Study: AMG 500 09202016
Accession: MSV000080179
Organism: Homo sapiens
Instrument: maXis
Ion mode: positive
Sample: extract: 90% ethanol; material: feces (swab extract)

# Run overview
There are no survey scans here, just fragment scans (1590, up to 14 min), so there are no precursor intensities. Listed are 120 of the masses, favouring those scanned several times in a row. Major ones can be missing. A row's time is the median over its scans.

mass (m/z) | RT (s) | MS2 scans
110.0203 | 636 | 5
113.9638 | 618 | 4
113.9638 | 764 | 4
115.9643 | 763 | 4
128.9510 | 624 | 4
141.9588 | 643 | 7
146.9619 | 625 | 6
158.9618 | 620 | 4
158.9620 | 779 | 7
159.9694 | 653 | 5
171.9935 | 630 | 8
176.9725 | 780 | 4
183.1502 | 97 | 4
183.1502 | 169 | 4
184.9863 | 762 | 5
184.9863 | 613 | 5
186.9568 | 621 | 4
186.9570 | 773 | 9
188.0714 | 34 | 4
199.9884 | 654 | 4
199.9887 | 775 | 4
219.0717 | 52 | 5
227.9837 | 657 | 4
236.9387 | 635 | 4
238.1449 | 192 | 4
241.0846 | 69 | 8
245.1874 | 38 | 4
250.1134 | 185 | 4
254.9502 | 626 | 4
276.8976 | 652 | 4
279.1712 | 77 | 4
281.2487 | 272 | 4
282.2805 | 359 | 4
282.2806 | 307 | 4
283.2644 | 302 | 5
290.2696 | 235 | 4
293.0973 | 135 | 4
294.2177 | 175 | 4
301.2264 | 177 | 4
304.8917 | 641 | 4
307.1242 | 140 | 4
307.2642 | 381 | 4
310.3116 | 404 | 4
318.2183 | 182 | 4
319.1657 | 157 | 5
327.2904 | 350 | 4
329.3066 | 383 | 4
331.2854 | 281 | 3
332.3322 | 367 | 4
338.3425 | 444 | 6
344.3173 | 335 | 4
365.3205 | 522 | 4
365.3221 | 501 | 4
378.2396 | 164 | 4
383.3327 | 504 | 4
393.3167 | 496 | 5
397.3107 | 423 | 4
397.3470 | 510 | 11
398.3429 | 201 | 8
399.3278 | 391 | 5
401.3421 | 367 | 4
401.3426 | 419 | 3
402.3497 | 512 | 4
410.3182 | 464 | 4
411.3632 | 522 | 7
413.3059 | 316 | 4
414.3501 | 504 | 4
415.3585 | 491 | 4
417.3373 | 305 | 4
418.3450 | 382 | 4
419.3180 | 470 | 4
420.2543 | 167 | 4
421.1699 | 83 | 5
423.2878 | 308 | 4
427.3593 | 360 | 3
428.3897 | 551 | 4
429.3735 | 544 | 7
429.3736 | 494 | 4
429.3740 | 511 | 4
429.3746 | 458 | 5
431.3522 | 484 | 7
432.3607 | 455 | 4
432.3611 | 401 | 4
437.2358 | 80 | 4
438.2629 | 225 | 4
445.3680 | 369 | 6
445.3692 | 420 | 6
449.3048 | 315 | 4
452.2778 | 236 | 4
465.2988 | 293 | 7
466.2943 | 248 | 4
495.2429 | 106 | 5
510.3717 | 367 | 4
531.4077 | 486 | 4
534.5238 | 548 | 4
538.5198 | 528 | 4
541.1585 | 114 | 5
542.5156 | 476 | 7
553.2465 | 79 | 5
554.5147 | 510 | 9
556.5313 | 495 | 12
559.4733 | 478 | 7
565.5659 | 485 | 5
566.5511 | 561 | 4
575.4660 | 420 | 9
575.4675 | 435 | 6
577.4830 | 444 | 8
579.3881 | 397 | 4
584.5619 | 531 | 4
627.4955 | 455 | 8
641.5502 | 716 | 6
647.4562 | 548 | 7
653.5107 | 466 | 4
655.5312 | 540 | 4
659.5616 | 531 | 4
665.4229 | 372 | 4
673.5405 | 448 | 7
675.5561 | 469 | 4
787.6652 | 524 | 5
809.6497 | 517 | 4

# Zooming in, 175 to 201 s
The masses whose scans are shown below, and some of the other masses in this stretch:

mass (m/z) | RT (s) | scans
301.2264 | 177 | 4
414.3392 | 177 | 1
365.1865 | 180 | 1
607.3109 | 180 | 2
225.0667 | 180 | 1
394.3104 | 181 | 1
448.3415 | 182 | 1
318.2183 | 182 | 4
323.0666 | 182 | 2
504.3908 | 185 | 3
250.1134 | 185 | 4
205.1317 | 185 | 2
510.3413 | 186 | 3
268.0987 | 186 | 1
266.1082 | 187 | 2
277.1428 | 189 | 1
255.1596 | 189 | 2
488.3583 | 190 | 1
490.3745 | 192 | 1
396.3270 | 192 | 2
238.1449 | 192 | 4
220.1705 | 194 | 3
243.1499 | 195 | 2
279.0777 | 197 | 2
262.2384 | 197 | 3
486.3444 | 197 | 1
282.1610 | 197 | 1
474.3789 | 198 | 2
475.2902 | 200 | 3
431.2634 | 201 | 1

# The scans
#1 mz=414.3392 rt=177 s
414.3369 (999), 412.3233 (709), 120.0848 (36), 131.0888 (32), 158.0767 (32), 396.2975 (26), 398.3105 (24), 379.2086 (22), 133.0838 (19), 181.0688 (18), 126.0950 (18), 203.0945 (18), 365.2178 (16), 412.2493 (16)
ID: Tentative formulas, best first: C27H44NO2+, score 0.11. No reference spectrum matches.

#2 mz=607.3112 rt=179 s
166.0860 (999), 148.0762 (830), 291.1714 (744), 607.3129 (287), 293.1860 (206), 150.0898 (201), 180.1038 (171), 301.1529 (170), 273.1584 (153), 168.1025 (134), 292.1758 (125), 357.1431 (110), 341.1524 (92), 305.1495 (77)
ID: Best ion formula, uncertain: C33H43N4O7+. Confidence 0.88. Likely class: Tetrapyrroles and derivatives.
Peak formulas, by exact mass: 148.0762 C9H10NO+; 166.0860 C9H12NO2+; 168.1025 C9H14NO2+; 291.1714 C16H23N2O3+; 293.1860 C16H25N2O3+; 305.1495 C16H21N2O4+; 341.1524 C19H21N2O4+; 357.1431 C14H21N4O7+; 607.3129 C33H43N4O7+ (precursor)

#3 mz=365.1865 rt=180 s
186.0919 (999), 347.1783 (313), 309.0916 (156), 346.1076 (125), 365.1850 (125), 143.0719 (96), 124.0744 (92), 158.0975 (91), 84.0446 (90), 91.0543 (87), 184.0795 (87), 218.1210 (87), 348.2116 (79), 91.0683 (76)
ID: Likely formula C22H24N2O3 ([M+H]+, ion C22H25N2O3+). Confidence 0.90.
Peak formulas, by exact mass: 84.0446 C4H6NO+; 91.0543 C7H7+; 158.0975 C11H12N+; 186.0919 C12H12NO+; 347.1783 C22H23N2O2+ (H2O lost); 365.1850 C22H25N2O3+ (precursor)

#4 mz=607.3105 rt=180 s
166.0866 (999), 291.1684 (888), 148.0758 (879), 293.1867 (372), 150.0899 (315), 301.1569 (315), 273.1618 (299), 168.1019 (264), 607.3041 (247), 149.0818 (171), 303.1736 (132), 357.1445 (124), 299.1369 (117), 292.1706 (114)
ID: Best ion formula, uncertain: C33H43N4O7+. Confidence 0.88.
Peak formulas, by exact mass: 148.0758 C9H10NO+; 166.0866 C9H12NO2+; 168.1019 C9H14NO2+; 273.1618 C16H21N2O2+; 291.1684 C11H23N4O5+; 293.1867 C16H25N2O3+; 299.1369 C12H19N4O5+; 301.1569 C17H21N2O3+; 357.1445 C19H21N2O5+

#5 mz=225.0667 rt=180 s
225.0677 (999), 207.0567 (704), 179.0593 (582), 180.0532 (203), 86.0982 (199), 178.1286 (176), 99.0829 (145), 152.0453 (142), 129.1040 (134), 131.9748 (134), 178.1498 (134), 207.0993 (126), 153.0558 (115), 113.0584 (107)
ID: [M+H]+ of C13H8N2O2; best candidate, uncertain: phenazine-1-carboxylic acid, O=C(O)c1cccc2nc3ccccc3nc12.

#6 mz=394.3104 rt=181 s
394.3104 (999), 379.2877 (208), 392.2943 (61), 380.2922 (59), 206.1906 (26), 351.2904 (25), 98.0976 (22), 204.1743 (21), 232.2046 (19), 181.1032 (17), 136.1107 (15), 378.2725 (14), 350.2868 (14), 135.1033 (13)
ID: Small ions: 98.0976 C6H12N+. Tentative formulas, best first: C20H45NO4P+, score 0.30. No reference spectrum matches.

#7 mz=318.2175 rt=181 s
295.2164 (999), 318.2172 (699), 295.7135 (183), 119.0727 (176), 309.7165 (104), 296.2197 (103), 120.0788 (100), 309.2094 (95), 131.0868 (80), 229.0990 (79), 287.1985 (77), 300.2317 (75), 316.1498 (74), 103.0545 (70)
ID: Small ions: 131.0868 C10H11+, 103.0545 C8H7+. No confident formula. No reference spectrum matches.

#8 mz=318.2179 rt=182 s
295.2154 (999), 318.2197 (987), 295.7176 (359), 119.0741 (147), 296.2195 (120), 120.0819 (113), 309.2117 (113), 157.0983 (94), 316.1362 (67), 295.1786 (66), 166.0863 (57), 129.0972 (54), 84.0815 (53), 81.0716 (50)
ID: Small ions: 120.0819 C8H10N+, 84.0815 C5H10N+. No confident formula. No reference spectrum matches.

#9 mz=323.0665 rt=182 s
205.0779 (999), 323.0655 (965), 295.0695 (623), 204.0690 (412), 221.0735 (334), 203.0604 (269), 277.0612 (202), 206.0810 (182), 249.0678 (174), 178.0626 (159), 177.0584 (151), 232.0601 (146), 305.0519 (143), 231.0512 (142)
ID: Likely formula C17H10N2O5 ([M+H]+, ion C17H11N2O5+). This scan alone may not settle the call. Confidence 0.75.
Peak formulas, by exact mass: 177.0584 C13H7N+•; 204.0690 C14H8N2+•; 205.0779 C14H9N2+; 249.0678 C15H9N2O2+ (C2H2O3 lost); 277.0612 C16H9N2O3+ (CH2O2 lost); 323.0655 C17H11N2O5+ (precursor)

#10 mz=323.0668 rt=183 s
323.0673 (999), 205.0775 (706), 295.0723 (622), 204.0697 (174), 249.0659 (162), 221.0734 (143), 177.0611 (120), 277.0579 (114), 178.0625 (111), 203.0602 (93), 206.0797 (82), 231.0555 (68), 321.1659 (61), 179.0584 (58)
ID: Likely formula C17H10N2O5 ([M+H]+, ion C17H11N2O5+). Confidence 0.81.
Peak formulas, by exact mass: 204.0697 C14H8N2+•; 205.0775 C14H9N2+; 249.0659 C15H9N2O2+ (C2H2O3 lost); 295.0723 C16H11N2O4+ (CO lost); 323.0673 C17H11N2O5+ (precursor)

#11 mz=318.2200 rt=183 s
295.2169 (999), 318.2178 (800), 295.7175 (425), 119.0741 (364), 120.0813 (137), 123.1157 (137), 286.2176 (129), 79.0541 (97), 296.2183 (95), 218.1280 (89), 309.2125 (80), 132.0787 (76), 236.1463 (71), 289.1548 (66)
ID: Small ions: 120.0813 C8H10N+, 79.0541 C6H7+. No confident formula. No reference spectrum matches.

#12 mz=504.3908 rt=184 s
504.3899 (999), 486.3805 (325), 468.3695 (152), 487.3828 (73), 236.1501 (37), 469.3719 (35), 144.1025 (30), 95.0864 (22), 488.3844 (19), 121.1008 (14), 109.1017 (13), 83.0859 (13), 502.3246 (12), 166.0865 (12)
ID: Best ion formula, uncertain: C27H54NO7+. Confidence 0.65.
Peak formulas, by exact mass: 95.0864 C7H11+; 109.1017 C8H13+; 121.1008 C9H13+; 144.1025 C7H14NO2+; 236.1501 C10H22NO5+; 468.3695 C27H50NO5+ (2 H2O lost); 486.3805 C27H52NO6+ (H2O lost); 504.3899 C27H54NO7+ (precursor)

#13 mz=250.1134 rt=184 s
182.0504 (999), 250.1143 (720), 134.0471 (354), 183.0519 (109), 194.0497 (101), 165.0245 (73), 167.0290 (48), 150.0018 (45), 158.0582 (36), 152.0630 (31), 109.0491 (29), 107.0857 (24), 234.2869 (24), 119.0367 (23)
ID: Likely formula C11H15N5S ([M+H]+, ion C11H16N5S+). Confidence 0.97.
Chance of each structure for C11H15N5S [M+H]+: N-(3-methylbut-2-enyl)-2-methylsulfanyl-7H-purin-6-amine, CSc1nc(NCC=C(C)C)c2[nH]cnc2n1: 34%; none of these: 66%
Peak formulas, by exact mass: 134.0471 C5H4N5+; 165.0245 C6H5N4S+ (C5H11N lost); 182.0504 C6H8N5S+ (C5H8 lost); 194.0497 C7H8N5S+ (C4H8 lost); 250.1143 C11H16N5S+ (precursor)

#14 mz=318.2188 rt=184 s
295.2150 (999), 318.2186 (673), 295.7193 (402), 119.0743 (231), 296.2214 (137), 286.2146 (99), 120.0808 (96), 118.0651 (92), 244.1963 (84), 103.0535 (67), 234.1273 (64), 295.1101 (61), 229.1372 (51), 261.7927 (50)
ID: Small ions: 120.0808 C8H10N+, 118.0651 C8H8N+. No confident formula. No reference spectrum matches.

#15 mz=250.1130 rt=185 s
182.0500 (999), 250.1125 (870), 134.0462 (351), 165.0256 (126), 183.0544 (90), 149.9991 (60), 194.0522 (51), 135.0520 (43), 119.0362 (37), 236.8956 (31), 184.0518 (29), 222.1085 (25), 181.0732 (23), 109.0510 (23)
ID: Likely formula C11H15N5S ([M+H]+, ion C11H16N5S+). Confidence 0.96.
Chance of each structure for C11H15N5S [M+H]+: N-(3-methylbut-2-enyl)-2-methylsulfanyl-7H-purin-6-amine, CSc1nc(NCC=C(C)C)c2[nH]cnc2n1: 34%; none of these: 66%
Peak formulas, by exact mass: 134.0462 C5H4N5+; 182.0500 C6H8N5S+ (C5H8 lost); 250.1125 C11H16N5S+ (precursor)

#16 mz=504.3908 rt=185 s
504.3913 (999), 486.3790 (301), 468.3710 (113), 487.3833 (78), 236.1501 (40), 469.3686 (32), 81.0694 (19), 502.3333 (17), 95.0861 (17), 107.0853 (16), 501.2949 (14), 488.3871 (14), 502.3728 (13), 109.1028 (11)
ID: Best ion formula, uncertain: C27H54NO7+. Confidence 0.65.
Peak formulas, by exact mass: 81.0694 C6H9+; 95.0861 C7H11+; 107.0853 C8H11+; 236.1501 C10H22NO5+; 468.3710 C27H50NO5+ (2 H2O lost); 486.3790 C27H52NO6+ (H2O lost); 504.3913 C27H54NO7+ (precursor)

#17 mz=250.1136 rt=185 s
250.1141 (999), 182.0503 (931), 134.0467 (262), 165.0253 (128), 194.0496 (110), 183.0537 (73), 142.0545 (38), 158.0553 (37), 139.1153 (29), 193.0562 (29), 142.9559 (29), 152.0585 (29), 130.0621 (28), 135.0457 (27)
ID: Best ion formula, uncertain: C11H16N5S+. This scan alone may not settle the call. Confidence 0.70.
Chance of each structure for C11H15N5S [M+H]+: N-(3-methylbut-2-enyl)-2-methylsulfanyl-7H-purin-6-amine, CSc1nc(NCC=C(C)C)c2[nH]cnc2n1: 26%; none of these: 74%
Peak formulas, by exact mass: 134.0467 C5H4N5+; 182.0503 C6H8N5S+ (C5H8 lost); 194.0496 C7H8N5S+ (C4H8 lost); 250.1141 C11H16N5S+ (precursor)

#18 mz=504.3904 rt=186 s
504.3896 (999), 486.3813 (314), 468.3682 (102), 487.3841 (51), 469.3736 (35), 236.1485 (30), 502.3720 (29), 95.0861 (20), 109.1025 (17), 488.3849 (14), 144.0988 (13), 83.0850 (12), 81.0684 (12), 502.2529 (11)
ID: Best ion formula, uncertain: C27H54NO7+. Confidence 0.65.
Peak formulas, by exact mass: 95.0861 C7H11+; 109.1025 C8H13+; 236.1485 C10H22NO5+; 468.3682 C27H50NO5+ (2 H2O lost); 486.3813 C27H52NO6+ (H2O lost); 504.3896 C27H54NO7+ (precursor)

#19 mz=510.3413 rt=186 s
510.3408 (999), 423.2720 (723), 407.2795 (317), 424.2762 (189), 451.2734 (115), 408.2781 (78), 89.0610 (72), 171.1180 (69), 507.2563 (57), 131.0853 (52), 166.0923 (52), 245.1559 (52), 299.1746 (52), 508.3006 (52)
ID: Small ions: 171.1180 C13H15+, 131.0853 C10H11+, 89.0610 C4H9O2+. No confident formula. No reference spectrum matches.

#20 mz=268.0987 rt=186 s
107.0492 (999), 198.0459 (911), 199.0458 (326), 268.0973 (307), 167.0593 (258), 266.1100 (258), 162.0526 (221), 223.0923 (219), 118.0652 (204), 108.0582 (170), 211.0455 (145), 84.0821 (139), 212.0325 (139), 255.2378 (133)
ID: Small ions: 118.0652 C8H8N+. No confident formula. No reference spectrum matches.

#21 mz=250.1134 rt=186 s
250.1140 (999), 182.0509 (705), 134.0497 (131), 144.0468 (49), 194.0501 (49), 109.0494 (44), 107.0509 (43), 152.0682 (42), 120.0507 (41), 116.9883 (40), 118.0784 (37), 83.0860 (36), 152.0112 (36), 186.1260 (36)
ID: Best ion formula, uncertain: C11H16N5S+. Confidence 0.58.
Chance of each structure for C11H15N5S [M+H]+: N-(3-methylbut-2-enyl)-2-methylsulfanyl-7H-purin-6-amine, CSc1nc(NCC=C(C)C)c2[nH]cnc2n1: 20%; none of these: 80%
Peak formulas, by exact mass: 83.0860 C6H11+; 182.0509 C6H8N5S+ (C5H8 lost); 194.0501 C7H8N5S+ (C4H8 lost); 250.1140 C11H16N5S+ (precursor)

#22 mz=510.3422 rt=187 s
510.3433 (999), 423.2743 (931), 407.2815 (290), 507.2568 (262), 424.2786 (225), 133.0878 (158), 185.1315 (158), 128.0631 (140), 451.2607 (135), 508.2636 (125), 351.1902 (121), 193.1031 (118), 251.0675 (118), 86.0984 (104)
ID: No confident formula. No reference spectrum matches.

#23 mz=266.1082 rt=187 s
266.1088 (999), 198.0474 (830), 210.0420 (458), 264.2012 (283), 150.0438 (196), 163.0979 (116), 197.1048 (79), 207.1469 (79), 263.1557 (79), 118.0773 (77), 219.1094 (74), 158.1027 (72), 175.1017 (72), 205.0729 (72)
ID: No confident formula. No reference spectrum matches.

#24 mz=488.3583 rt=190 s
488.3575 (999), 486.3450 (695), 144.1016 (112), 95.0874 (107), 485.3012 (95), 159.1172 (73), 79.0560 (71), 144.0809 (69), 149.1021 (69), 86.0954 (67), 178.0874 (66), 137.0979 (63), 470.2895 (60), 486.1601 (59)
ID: Small ions: 159.1172 C12H15+, 144.0809 C10H10N+. No confident formula. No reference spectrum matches.

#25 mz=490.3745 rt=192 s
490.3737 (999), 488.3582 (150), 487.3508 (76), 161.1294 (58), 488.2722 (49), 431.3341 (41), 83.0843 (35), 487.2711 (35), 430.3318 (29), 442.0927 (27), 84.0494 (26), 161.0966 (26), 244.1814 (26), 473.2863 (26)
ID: No confident formula. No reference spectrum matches.

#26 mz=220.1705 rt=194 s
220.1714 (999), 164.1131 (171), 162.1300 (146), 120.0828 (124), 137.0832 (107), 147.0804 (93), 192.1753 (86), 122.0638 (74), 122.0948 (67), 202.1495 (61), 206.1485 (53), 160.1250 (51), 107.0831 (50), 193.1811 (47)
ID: Likely formula C14H21NO ([M+H]+, ion C14H22NO+).

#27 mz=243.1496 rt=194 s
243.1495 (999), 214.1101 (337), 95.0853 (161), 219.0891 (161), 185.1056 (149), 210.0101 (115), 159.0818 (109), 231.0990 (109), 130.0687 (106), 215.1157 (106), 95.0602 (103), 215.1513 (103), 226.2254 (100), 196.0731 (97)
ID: Likely formula C15H18N2O ([M+H]+, ion C15H19N2O+).

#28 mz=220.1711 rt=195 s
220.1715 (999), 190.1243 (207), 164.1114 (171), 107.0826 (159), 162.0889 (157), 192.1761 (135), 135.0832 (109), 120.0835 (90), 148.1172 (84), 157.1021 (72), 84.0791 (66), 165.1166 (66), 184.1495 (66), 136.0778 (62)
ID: Best ion formula, uncertain: C14H22NO+. This scan alone may not settle the call.

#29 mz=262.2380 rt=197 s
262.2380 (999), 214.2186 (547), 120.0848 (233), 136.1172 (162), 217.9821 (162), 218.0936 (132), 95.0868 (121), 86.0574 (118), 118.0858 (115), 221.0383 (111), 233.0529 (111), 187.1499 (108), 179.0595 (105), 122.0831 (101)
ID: Likely formula C14H31NO3 ([M+H]+, ion C14H32NO3+).

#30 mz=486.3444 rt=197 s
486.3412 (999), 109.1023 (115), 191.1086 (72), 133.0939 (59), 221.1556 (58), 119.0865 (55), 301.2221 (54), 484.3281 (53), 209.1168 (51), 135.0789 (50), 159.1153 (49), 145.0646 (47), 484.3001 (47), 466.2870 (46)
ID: Best ion formula, uncertain: C26H48NO7+.

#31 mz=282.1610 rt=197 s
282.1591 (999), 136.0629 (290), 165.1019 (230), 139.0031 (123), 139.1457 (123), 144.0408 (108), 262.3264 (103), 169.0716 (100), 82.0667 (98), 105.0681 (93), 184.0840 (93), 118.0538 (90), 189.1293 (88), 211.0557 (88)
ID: Likely formula C17H19N3O ([M+H]+, ion C17H20N3O+).

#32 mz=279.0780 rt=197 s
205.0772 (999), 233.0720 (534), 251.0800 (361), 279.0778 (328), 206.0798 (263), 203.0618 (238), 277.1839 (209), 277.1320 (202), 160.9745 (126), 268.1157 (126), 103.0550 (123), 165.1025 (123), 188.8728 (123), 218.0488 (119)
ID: Likely formula C16H10N2O3 ([M+H]+, ion C16H11N2O3+).

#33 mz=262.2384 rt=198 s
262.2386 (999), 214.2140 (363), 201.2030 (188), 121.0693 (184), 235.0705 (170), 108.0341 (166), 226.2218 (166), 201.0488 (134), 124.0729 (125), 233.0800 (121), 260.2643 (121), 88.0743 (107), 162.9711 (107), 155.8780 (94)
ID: Best ion formula, uncertain: C14H32NO3+. This scan alone may not settle the call.

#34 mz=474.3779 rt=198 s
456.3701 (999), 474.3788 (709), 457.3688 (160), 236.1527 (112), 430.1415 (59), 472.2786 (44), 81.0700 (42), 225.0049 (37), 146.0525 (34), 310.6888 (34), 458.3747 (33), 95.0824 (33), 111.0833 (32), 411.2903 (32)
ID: Tentative formulas, best first: C26H52NO6+, score 0.73; C30H52NOS+, score 0.10. Top candidate: [M+H]+ of C26H51NO6. Assuming C26H52NO6+: fragments: 456.3701 C26H50NO5+, 81.0700 C6H9+. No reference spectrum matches.

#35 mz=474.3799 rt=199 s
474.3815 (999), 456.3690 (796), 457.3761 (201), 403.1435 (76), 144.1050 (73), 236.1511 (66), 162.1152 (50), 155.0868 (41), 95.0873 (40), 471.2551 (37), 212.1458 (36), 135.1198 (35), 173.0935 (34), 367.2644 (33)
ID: Best ion formula, uncertain: C26H52NO6+. Confidence 0.57.
Peak formulas, by exact mass: 155.0868 C12H11+; 236.1511 C10H22NO5+; 456.3690 C26H50NO5+ (H2O lost); 474.3815 C26H52NO6+ (precursor)

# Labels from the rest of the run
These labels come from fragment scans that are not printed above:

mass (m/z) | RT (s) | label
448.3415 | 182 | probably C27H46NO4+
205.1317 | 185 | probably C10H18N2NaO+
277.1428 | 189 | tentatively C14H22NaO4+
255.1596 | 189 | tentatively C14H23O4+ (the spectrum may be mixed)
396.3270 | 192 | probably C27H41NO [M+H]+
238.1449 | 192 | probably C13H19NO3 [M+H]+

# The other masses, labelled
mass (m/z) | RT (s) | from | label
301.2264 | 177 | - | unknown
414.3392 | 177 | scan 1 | unknown
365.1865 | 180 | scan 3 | probably C22H24N2O3 [M+H]+
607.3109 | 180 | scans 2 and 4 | tentatively C33H43N4O7+
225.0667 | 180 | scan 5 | tentatively phenazine-1-carboxylic acid, C13H8N2O2 [M+H]+
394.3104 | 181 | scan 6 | unknown
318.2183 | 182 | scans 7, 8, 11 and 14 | unknown
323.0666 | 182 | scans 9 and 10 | probably C17H10N2O5 [M+H]+
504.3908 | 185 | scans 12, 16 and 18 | tentatively C27H54NO7+
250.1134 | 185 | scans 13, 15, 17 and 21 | probably C11H15N5S [M+H]+
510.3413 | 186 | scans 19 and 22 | unknown
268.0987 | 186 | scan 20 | unknown
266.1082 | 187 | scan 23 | unknown
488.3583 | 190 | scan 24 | unknown
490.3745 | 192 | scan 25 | unknown
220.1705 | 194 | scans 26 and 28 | probably C14H21NO [M+H]+
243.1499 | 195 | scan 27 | probably C15H18N2O [M+H]+
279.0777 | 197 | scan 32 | probably C16H10N2O3 [M+H]+
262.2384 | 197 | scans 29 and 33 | probably C14H31NO3 [M+H]+
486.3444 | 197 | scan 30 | tentatively C26H48NO7+
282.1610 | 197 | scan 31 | probably C17H19N3O [M+H]+
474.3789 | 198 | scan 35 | tentatively C26H52NO6+
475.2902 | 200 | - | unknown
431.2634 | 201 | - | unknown